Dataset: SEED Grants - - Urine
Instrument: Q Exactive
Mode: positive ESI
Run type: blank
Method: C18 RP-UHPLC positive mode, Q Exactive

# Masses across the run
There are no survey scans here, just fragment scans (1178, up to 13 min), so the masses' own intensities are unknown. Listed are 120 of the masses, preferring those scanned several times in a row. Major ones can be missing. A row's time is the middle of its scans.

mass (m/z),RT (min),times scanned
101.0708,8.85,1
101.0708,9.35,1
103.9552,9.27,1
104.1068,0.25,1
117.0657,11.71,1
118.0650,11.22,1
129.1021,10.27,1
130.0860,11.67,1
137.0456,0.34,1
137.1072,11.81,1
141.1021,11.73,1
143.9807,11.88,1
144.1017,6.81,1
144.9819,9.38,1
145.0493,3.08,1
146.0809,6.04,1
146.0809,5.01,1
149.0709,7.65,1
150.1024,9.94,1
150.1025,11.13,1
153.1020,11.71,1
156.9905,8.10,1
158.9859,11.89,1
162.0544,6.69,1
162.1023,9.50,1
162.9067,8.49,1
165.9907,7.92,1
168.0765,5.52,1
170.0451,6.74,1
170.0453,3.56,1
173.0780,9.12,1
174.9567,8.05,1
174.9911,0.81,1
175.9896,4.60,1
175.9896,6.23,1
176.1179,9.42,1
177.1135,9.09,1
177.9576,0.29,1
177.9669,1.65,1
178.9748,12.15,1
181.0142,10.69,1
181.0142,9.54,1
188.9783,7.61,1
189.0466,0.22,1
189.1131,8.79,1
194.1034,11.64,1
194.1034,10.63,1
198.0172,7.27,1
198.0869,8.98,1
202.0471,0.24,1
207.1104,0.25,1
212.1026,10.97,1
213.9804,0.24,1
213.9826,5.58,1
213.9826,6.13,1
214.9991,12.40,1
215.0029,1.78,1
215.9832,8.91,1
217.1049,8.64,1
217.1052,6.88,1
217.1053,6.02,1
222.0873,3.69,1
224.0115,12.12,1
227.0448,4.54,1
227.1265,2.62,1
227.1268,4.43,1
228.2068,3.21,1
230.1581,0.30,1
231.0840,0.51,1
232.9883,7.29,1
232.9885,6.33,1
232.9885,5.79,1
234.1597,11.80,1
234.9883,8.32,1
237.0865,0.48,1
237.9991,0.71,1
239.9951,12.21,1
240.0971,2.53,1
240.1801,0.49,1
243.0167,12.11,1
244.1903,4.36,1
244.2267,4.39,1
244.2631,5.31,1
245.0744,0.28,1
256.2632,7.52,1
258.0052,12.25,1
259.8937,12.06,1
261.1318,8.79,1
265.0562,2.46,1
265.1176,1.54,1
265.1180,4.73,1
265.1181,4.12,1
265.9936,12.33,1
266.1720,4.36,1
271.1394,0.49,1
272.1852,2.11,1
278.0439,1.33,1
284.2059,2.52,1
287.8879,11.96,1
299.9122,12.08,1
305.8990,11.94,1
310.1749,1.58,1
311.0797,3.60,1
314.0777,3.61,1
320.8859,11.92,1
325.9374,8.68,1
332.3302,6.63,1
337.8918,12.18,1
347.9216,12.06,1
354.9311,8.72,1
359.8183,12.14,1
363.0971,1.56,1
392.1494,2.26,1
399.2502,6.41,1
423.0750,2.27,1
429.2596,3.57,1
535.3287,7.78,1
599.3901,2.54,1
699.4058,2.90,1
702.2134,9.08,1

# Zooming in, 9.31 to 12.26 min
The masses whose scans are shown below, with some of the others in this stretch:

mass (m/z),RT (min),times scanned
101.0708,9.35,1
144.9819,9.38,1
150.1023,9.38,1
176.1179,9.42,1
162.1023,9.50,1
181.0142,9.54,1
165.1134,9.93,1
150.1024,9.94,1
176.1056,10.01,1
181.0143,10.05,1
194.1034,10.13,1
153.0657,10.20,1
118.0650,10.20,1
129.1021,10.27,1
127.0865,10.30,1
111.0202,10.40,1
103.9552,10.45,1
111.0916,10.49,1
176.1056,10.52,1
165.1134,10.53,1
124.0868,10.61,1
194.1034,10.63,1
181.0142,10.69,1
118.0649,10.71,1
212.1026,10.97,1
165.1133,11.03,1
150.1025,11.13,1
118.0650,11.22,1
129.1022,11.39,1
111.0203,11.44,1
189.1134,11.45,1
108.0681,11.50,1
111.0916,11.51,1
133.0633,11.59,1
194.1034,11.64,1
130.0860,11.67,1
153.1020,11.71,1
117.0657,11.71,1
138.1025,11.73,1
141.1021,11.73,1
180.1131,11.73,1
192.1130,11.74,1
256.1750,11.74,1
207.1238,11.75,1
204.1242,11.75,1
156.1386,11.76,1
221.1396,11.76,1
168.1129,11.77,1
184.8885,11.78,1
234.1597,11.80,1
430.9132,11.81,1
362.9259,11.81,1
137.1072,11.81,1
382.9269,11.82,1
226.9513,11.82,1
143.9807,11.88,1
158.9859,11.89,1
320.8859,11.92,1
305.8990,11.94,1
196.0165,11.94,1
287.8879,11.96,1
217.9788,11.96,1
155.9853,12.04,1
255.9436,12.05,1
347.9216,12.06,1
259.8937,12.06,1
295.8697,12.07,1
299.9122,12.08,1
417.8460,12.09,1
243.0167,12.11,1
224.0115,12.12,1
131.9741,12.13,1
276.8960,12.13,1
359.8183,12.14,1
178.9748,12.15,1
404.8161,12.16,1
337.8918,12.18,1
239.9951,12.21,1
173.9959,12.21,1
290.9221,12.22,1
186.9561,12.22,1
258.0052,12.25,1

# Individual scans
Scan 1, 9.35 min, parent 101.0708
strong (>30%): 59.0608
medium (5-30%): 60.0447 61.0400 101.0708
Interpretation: Ion C4H9N2O+, likely [M+H]+ of C4H8N2O; structure open.
Assigned peaks: m/z 101.0708 C4H9N2O+ precursor | m/z 60.0447 C2H6NO+ (C2H3N lost) | m/z 59.0608 C2H7N2+ (C2H2O lost)

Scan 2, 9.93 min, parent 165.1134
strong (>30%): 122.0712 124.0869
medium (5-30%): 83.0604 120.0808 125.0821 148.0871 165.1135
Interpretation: Ion formula C8H13N4+; adduct and structure open.
Assigned peaks: m/z 165.1135 C8H13N4+ precursor | m/z 148.0871 C8H10N3+ (NH3 lost) | m/z 125.0821 C5H9N4+ (C3H4 lost) | m/z 124.0869 C6H10N3+ (C2H3N lost) | m/z 122.0712 C6H8N3+ (C2H5N lost) | m/z 83.0604 C4H7N2+ (C4H6N2 lost)

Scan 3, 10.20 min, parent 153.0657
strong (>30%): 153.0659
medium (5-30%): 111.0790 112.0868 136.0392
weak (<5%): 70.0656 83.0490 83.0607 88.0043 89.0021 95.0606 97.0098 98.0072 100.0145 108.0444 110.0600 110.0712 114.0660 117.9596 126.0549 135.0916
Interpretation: Ion C7H9N2O2+, likely [M+H]+ of C7H8N2O2; structure open.
Assigned peaks: m/z 153.0659 C7H9N2O2+ precursor | m/z 136.0392 C7H6NO2+ (NH3 lost) | m/z 126.0549 C6H8NO2+ (HCN lost) | m/z 110.0600 C6H8NO+ (HNCO lost) | m/z 108.0444 C6H6NO+ (CH3NO lost) | m/z 95.0606 C5H7N2+ (C2H2O2 lost) | m/z 83.0607 C4H7N2+ (C3H2O2 lost) | m/z 83.0490 C5H7O+ (C2H2N2O lost) | m/z 70.0656 C4H8N+ (C3HNO2 lost)

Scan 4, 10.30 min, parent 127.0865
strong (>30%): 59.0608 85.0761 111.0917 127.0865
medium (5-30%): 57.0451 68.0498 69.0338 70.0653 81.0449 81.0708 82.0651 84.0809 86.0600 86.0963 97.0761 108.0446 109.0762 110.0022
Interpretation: Ion formula C6H11N2O+; adduct and structure open.
Assigned peaks: m/z 127.0865 C6H11N2O+ precursor | m/z 109.0762 C6H9N2+ (H2O lost) | m/z 97.0761 C5H9N2+ (CH2O lost) | m/z 86.0600 C4H8NO+ (C2H3N lost) | m/z 85.0761 C4H9N2+ (C2H2O lost) | m/z 84.0809 C5H10N+ (HNCO lost) | m/z 82.0651 C5H8N+ (CH3NO lost) | m/z 81.0449 C4H5N2+ (C2H6O lost) | m/z 70.0653 C4H8N+ (C2H3NO lost) | m/z 69.0338 C4H5O+ (C2H6N2 lost) | m/z 68.0498 C4H6N+ (C2H5NO lost) | m/z 59.0608 C2H7N2+ (C4H4O lost) | m/z 57.0451 C2H5N2+ (C4H6O lost)

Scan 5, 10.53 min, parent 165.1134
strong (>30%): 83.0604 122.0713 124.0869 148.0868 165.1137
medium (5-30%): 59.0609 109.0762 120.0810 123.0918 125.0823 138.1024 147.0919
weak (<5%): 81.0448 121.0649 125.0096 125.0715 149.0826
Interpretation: Ion formula C8H13N4+; adduct and structure open.
Assigned peaks: m/z 165.1137 C8H13N4+ precursor | m/z 149.0826 C7H9N4+ (CH4 lost) | m/z 148.0868 C8H10N3+ (NH3 lost) | m/z 138.1024 C7H12N3+ (HCN lost) | m/z 125.0823 C5H9N4+ (C3H4 lost) | m/z 124.0869 C6H10N3+ (C2H3N lost) | m/z 123.0918 C7H11N2+ (CH2N2 lost) | m/z 122.0713 C6H8N3+ (C2H5N lost) | m/z 109.0762 C6H9N2+ (C2H4N2 lost) | m/z 83.0604 C4H7N2+ (C4H6N2 lost) | m/z 59.0609 C2H7N2+

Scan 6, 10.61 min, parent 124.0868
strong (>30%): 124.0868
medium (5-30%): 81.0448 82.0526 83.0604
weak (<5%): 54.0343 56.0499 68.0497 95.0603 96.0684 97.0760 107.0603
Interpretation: Ion formula C6H10N3+; adduct and structure open.
Assigned peaks: m/z 124.0868 C6H10N3+ precursor | m/z 107.0603 C6H7N2+ (NH3 lost) | m/z 97.0760 C5H9N2+ (HCN lost) | m/z 95.0603 C5H7N2+ (CH3N lost) | m/z 83.0604 C4H7N2+ (C2H3N lost) | m/z 81.0448 C4H5N2+ (C2H5N lost) | m/z 68.0497 C4H6N+ (C2H4N2 lost) | m/z 56.0499 C3H6N+ (C3H4N2 lost) | m/z 54.0343 C3H4N+ (C3H6N2 lost)

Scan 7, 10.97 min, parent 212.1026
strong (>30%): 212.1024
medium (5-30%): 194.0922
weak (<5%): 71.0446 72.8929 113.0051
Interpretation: Ion C9H14N3O3+, likely [M+H]+ of C9H13N3O3; structure open.
Assigned peaks: m/z 212.1024 C9H14N3O3+ precursor | m/z 194.0922 C9H12N3O2+ (H2O lost)

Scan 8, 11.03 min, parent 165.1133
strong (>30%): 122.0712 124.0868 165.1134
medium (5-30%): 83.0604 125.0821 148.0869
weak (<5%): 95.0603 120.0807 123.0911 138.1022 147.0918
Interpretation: Ion formula C8H13N4+; adduct and structure open.
Assigned peaks: m/z 165.1134 C8H13N4+ precursor | m/z 148.0869 C8H10N3+ (NH3 lost) | m/z 138.1022 C7H12N3+ (HCN lost) | m/z 125.0821 C5H9N4+ (C3H4 lost) | m/z 124.0868 C6H10N3+ (C2H3N lost) | m/z 123.0911 C7H11N2+ (CH2N2 lost) | m/z 122.0712 C6H8N3+ (C2H5N lost) | m/z 83.0604 C4H7N2+ (C4H6N2 lost)

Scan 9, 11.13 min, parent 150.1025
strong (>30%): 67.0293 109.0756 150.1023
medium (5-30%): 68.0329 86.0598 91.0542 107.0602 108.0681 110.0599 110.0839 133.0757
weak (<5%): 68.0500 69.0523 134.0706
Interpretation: Ion formula C8H12N3+; adduct and structure open.
Assigned peaks: m/z 150.1023 C8H12N3+ precursor | m/z 134.0706 C7H8N3+ (CH4 lost) | m/z 133.0757 C8H9N2+ (NH3 lost) | m/z 109.0756 C6H9N2+ (C2H3N lost) | m/z 107.0602 C6H7N2+ (C2H5N lost) | m/z 91.0542 C7H7+ (CH5N3 lost) | m/z 68.0500 C4H6N+ (C4H6N2 lost) | m/z 67.0293 C3H3N2+ (C5H9N lost)

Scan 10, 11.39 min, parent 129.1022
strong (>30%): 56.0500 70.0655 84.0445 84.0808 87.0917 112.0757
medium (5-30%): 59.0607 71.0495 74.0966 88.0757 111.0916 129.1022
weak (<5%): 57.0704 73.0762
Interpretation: Ion formula C6H13N2O+; adduct and structure open.
Assigned peaks: m/z 129.1022 C6H13N2O+ precursor | m/z 112.0757 C6H10NO+ (NH3 lost) | m/z 111.0916 C6H11N2+ (H2O lost) | m/z 88.0757 C4H10NO+ (C2H3N lost) | m/z 87.0917 C4H11N2+ (C2H2O lost) | m/z 84.0808 C5H10N+ (CH3NO lost) | m/z 84.0445 C4H6NO+ (C2H7N lost) | m/z 74.0966 C4H12N+ (C2HNO lost) | m/z 71.0495 C4H7O+ (C2H6N2 lost) | m/z 70.0655 C4H8N+ (C2H5NO lost) | m/z 59.0607 C2H7N2+ (C4H6O lost) | m/z 56.0500 C3H6N+ (C3H7NO lost)

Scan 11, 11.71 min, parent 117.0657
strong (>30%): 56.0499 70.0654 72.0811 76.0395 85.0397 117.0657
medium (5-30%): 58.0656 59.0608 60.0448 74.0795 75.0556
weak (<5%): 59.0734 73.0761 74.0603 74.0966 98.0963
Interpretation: Ion formula C4H9N2O2+; adduct and structure open.
Assigned peaks: m/z 117.0657 C4H9N2O2+ precursor | m/z 85.0397 C3H5N2O+ (CH4O lost) | m/z 76.0395 C2H6NO2+ (C2H3N lost) | m/z 75.0556 C2H7N2O+ (C2H2O lost) | m/z 60.0448 C2H6NO+ (C2H3NO lost) | m/z 59.0608 C2H7N2+ (C2H2O2 lost) | m/z 58.0656 C3H8N+ (CHNO2 lost) | m/z 56.0499 C3H6N+ (CH3NO2 lost)

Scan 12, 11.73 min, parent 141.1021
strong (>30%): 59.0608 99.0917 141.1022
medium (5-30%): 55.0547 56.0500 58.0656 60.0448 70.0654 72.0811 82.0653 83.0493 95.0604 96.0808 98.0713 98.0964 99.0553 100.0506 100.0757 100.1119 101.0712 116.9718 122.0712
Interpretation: Ion formula C7H13N2O+; adduct and structure open.
Assigned peaks: m/z 141.1022 C7H13N2O+ precursor | m/z 101.0712 C4H9N2O+ (C3H4 lost) | m/z 100.0757 C5H10NO+ (C2H3N lost) | m/z 99.0917 C5H11N2+ (C2H2O lost) | m/z 99.0553 C4H7N2O+ (C3H6 lost) | m/z 98.0964 C6H12N+ (HNCO lost) | m/z 96.0808 C6H10N+ (CH3NO lost) | m/z 95.0604 C5H7N2+ (C2H6O lost) | m/z 83.0493 C5H7O+ (C2H6N2 lost) | m/z 82.0653 C5H8N+ (C2H5NO lost) | m/z 72.0811 C4H10N+ (C3H3NO lost) | m/z 70.0654 C4H8N+ (C3H5NO lost) | m/z 60.0448 C2H6NO+ (C5H7N lost) | m/z 59.0608 C2H7N2+ (C5H6O lost) | m/z 58.0656 C3H8N+ (C4H5NO lost) | m/z 56.0500 C3H6N+ (C4H7NO lost) | m/z 55.0547 C4H7+ (C3H6N2O lost)

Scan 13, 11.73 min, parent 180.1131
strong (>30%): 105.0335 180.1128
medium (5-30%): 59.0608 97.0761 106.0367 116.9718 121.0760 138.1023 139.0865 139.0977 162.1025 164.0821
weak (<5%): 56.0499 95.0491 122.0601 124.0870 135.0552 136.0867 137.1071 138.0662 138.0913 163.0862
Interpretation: Ion formula C9H14N3O+; adduct and structure open.
Assigned peaks: m/z 180.1128 C9H14N3O+ precursor | m/z 164.0821 C8H10N3O+ (CH4 lost) | m/z 163.0862 C9H11N2O+ (NH3 lost) | m/z 162.1025 C9H12N3+ (H2O lost) | m/z 139.0865 C7H11N2O+ (C2H3N lost) | m/z 138.1023 C7H12N3+ (C2H2O lost) | m/z 138.0662 C6H8N3O+ (C3H6 lost) | m/z 135.0552 C7H7N2O+ (C2H7N lost) | m/z 121.0760 C7H9N2+ (C2H5NO lost) | m/z 105.0335 C7H5O+ (C2H9N3 lost) | m/z 97.0761 C5H9N2+ (C4H5NO lost) | m/z 59.0608 C2H7N2+ | m/z 56.0499 C3H6N+

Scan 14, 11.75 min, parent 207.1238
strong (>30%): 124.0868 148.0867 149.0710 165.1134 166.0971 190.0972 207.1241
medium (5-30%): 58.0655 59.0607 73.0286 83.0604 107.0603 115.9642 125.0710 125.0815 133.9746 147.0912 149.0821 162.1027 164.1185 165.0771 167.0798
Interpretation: Ion formula C10H15N4O+; adduct and structure open.
Assigned peaks: m/z 207.1241 C10H15N4O+ precursor | m/z 190.0972 C10H12N3O+ (NH3 lost) | m/z 166.0971 C8H12N3O+ (C2H3N lost) | m/z 165.1134 C8H13N4+ (C2H2O lost) | m/z 165.0771 C7H9N4O+ (C3H6 lost) | m/z 164.1185 C9H14N3+ (HNCO lost) | m/z 162.1027 C9H12N3+ (CH3NO lost) | m/z 149.0821 C7H9N4+ (C3H6O lost) | m/z 149.0710 C8H9N2O+ (C2H6N2 lost) | m/z 148.0867 C8H10N3+ (C2H5NO lost) | m/z 147.0912 C9H11N2+ (CH4N2O lost) | m/z 125.0815 C5H9N4+ (C5H6O lost) | m/z 125.0710 C6H9N2O+ (C4H6N2 lost) | m/z 124.0868 C6H10N3+ (C4H5NO lost) | m/z 107.0603 C6H7N2+ | m/z 83.0604 C4H7N2+ | m/z 59.0607 C2H7N2+ | m/z 58.0655 C3H8N+

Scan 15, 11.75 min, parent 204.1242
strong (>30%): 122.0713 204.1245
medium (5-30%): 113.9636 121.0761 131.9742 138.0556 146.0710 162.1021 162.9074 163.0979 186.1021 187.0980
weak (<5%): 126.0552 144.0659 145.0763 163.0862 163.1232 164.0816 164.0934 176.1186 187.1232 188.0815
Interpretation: Ion formula C10H14N5+; adduct and structure open.
Assigned peaks: m/z 204.1245 C10H14N5+ precursor | m/z 187.0980 C10H11N4+ (NH3 lost) | m/z 164.0934 C7H10N5+ (C3H4 lost) | m/z 163.0979 C8H11N4+ (C2H3N lost) | m/z 162.1021 C9H12N3+ (CH2N2 lost) | m/z 146.0710 C8H8N3+ (C2H6N2 lost) | m/z 145.0763 C9H9N2+ (CH5N3 lost) | m/z 122.0713 C6H8N3+ (C4H6N2 lost) | m/z 121.0761 C7H9N2+ (C3H5N3 lost)

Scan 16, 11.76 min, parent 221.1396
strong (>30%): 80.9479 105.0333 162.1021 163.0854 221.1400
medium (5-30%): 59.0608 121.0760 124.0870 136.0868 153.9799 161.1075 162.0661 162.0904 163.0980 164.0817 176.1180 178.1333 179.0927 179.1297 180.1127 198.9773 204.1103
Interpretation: Ion formula C11H17N4O+; adduct and structure open. Another ion of the same compound would help confirm this.
Assigned peaks: m/z 221.1400 C11H17N4O+ precursor | m/z 180.1127 C9H14N3O+ (C2H3N lost) | m/z 179.1297 C9H15N4+ (C2H2O lost) | m/z 179.0927 C8H11N4O+ (C3H6 lost) | m/z 178.1333 C10H16N3+ (HNCO lost) | m/z 176.1180 C10H14N3+ (CH3NO lost) | m/z 164.0817 C8H10N3O+ (C3H7N lost) | m/z 163.0980 C8H11N4+ (C3H6O lost) | m/z 162.1021 C9H12N3+ (C2H5NO lost) | m/z 162.0904 C10H12NO+ (CH5N3 lost) | m/z 162.0661 C8H8N3O+ (C3H9N lost) | m/z 161.1075 C10H13N2+ (CH4N2O lost) | m/z 136.0868 C7H10N3+ (C4H7NO lost) | m/z 124.0870 C6H10N3+ (C5H7NO lost) | m/z 121.0760 C7H9N2+ | m/z 105.0333 C7H5O+ | m/z 59.0608 C2H7N2+

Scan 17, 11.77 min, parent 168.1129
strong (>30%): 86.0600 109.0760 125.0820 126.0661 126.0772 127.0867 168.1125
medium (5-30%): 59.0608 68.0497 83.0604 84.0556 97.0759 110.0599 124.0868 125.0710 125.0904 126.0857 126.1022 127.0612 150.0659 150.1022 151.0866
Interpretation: Ion formula C8H14N3O+; adduct and structure open.
Assigned peaks: m/z 168.1125 C8H14N3O+ precursor | m/z 151.0866 C8H11N2O+ (NH3 lost) | m/z 150.1022 C8H12N3+ (H2O lost) | m/z 127.0867 C6H11N2O+ (C2H3N lost) | m/z 126.1022 C6H12N3+ (C2H2O lost) | m/z 126.0661 C5H8N3O+ (C3H6 lost) | m/z 125.0710 C6H9N2O+ (C2H5N lost) | m/z 124.0868 C6H10N3+ (C2H4O lost) | m/z 110.0599 C6H8NO+ (C2H6N2 lost) | m/z 109.0760 C6H9N2+ (C2H5NO lost) | m/z 97.0759 C5H9N2+ (C3H5NO lost) | m/z 86.0600 C4H8NO+ (C4H6N2 lost) | m/z 84.0556 C3H6N3+ (C5H8O lost) | m/z 83.0604 C4H7N2+ (C4H7NO lost) | m/z 68.0497 C4H6N+ | m/z 59.0608 C2H7N2+

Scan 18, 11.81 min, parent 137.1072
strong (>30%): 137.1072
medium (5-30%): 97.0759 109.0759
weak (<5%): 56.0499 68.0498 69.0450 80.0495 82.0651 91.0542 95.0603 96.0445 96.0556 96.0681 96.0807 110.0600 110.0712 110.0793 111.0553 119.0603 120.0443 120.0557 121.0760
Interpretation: Ion formula C8H13N2+; adduct and structure open.
Assigned peaks: m/z 137.1072 C8H13N2+ precursor | m/z 121.0760 C7H9N2+ (CH4 lost) | m/z 109.0759 C6H9N2+ (C2H4 lost) | m/z 97.0759 C5H9N2+ (C3H4 lost) | m/z 96.0807 C6H10N+ (C2H3N lost) | m/z 95.0603 C5H7N2+ (C3H6 lost) | m/z 91.0542 C7H7+ (CH6N2 lost) | m/z 82.0651 C5H8N+ (C3H5N lost) | m/z 80.0495 C5H6N+ (C3H7N lost) | m/z 69.0450 C3H5N2+ (C5H8 lost) | m/z 68.0498 C4H6N+ (C4H7N lost) | m/z 56.0499 C3H6N+ (C5H7N lost)

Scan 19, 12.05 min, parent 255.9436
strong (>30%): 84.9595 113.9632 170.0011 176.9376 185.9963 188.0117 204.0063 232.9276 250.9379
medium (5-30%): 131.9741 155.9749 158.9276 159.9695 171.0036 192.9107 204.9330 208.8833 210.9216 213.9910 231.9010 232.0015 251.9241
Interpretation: Likely inorganic or metal-containing ion.

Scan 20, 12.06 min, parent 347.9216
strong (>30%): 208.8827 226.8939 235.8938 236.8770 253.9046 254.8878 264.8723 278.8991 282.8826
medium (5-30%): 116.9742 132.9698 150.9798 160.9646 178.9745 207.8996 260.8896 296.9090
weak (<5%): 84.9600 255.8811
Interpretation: Likely inorganic or metal-containing ion.

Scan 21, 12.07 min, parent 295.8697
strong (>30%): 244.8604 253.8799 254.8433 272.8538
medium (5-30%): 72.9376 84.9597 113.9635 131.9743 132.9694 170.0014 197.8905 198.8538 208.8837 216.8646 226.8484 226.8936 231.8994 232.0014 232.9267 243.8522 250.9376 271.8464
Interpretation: Likely inorganic or metal-containing ion.

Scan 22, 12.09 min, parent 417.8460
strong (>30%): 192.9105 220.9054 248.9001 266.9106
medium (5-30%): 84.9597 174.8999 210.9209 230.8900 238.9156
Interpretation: Likely inorganic or metal-containing ion.

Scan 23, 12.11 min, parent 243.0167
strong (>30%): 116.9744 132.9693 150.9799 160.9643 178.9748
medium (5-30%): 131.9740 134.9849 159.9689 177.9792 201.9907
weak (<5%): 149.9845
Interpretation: Likely inorganic or metal-containing ion.

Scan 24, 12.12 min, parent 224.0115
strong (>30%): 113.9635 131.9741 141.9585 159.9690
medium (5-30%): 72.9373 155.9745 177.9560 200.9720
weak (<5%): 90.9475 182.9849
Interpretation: Likely inorganic or metal-containing ion.

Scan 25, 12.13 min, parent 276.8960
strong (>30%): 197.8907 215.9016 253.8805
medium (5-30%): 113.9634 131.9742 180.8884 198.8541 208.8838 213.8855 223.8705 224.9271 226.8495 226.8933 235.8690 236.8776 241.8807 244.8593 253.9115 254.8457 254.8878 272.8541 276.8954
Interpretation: Likely inorganic or metal-containing ion.

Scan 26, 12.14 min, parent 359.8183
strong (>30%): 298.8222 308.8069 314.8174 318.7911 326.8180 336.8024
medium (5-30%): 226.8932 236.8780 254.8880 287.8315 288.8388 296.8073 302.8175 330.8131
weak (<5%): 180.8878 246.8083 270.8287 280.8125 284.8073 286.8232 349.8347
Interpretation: Likely inorganic or metal-containing ion.

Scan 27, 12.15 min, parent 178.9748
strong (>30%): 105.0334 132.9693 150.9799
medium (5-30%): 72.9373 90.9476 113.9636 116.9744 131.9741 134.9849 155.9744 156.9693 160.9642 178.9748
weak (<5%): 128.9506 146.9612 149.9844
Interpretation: Likely inorganic or metal-containing ion.

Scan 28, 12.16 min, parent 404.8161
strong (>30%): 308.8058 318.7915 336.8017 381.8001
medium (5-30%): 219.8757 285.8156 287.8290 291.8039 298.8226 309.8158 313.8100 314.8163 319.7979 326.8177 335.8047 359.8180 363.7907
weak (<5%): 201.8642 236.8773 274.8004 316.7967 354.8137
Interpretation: Likely inorganic or metal-containing ion.

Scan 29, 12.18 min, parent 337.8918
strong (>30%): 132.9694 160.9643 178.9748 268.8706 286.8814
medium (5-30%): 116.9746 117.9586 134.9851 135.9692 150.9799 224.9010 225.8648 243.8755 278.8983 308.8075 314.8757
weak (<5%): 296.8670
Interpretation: Likely inorganic or metal-containing ion.

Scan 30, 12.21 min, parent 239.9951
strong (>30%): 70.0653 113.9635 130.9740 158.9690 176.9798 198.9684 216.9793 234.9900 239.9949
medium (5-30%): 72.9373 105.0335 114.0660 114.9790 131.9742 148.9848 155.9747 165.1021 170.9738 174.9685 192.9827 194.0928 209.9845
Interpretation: Likely inorganic or metal-containing ion.

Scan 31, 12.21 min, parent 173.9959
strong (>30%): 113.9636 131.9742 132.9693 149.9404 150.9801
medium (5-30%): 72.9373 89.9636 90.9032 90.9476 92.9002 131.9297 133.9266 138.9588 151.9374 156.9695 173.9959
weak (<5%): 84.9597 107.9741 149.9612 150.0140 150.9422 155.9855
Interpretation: Likely inorganic or metal-containing ion.

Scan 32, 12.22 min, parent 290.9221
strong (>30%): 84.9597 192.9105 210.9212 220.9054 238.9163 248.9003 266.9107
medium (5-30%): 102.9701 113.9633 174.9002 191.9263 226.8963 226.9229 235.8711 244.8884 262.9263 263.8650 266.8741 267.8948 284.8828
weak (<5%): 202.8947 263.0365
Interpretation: Likely inorganic or metal-containing ion.

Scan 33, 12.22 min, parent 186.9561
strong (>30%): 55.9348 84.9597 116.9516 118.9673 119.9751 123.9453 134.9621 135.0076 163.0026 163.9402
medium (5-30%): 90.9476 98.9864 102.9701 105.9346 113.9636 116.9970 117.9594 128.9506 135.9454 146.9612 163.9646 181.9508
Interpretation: Likely inorganic or metal-containing ion.

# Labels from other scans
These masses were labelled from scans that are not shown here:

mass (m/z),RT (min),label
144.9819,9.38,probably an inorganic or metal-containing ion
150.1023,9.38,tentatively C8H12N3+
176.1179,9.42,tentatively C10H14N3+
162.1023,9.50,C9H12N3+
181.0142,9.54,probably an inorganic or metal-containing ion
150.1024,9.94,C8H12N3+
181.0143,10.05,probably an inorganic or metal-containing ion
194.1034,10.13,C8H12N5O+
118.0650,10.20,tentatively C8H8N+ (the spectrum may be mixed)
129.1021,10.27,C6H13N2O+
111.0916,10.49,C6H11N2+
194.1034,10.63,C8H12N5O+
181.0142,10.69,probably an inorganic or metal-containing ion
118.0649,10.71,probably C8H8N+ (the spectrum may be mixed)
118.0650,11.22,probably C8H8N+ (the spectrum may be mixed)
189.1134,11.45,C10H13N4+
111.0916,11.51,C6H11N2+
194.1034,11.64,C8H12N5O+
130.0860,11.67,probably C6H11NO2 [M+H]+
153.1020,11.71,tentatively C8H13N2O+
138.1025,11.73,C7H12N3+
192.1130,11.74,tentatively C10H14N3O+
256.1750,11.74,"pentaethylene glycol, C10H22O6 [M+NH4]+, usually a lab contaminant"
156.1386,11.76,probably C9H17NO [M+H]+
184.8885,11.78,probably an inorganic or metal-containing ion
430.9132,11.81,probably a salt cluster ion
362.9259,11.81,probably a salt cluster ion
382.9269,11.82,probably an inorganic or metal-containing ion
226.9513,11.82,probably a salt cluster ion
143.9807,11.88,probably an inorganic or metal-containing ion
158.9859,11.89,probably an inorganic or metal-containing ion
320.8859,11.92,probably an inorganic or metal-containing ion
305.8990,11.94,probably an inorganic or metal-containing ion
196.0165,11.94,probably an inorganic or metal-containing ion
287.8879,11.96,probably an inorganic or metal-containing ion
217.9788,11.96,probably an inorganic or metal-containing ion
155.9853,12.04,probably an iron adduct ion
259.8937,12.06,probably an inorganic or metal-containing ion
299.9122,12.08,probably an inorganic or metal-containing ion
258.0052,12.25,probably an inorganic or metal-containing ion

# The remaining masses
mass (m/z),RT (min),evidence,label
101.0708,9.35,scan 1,probably C4H8N2O [M+H]+
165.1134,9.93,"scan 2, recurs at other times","C8H13N4+ (perhaps background, or a peak's tail)"
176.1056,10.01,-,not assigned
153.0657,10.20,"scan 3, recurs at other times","probably C7H8N2O2 [M+H]+ (perhaps background, or a peak's tail)"
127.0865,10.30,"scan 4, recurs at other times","C6H11N2O+ (perhaps background, or a peak's tail)"
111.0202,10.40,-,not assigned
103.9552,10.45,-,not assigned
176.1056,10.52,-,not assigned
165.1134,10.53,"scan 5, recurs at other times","C8H13N4+ (perhaps background, or a peak's tail)"
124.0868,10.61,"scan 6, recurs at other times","C6H10N3+ (perhaps background, or a peak's tail)"
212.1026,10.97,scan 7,probably C9H13N3O3 [M+H]+
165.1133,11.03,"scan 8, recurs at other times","C8H13N4+ (perhaps background, or a peak's tail)"
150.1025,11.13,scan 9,C8H12N3+
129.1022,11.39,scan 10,C6H13N2O+
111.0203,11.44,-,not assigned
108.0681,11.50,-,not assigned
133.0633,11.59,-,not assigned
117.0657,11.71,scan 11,C4H9N2O2+
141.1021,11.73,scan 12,C7H13N2O+
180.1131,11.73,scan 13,C9H14N3O+
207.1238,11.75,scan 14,C10H15N4O+
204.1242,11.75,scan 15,C10H14N5+
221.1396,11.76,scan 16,probably C11H17N4O+
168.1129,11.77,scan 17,C8H14N3O+
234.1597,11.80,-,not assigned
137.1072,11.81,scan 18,C8H13N2+
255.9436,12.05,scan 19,probably an inorganic or metal-containing ion
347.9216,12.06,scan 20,probably an inorganic or metal-containing ion
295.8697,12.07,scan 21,probably an inorganic or metal-containing ion
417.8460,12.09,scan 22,probably an inorganic or metal-containing ion
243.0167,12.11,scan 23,probably an inorganic or metal-containing ion
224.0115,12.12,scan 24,probably an inorganic or metal-containing ion
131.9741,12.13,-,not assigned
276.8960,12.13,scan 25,probably an inorganic or metal-containing ion
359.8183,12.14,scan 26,probably an inorganic or metal-containing ion
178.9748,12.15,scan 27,probably an inorganic or metal-containing ion
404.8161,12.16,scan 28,probably an inorganic or metal-containing ion
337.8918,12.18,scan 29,probably an inorganic or metal-containing ion
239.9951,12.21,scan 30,probably an inorganic or metal-containing ion
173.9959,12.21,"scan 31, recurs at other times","probably an inorganic or metal-containing ion (perhaps background, or a peak's tail)"
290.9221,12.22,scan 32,probably an inorganic or metal-containing ion
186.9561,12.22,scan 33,probably an inorganic or metal-containing ion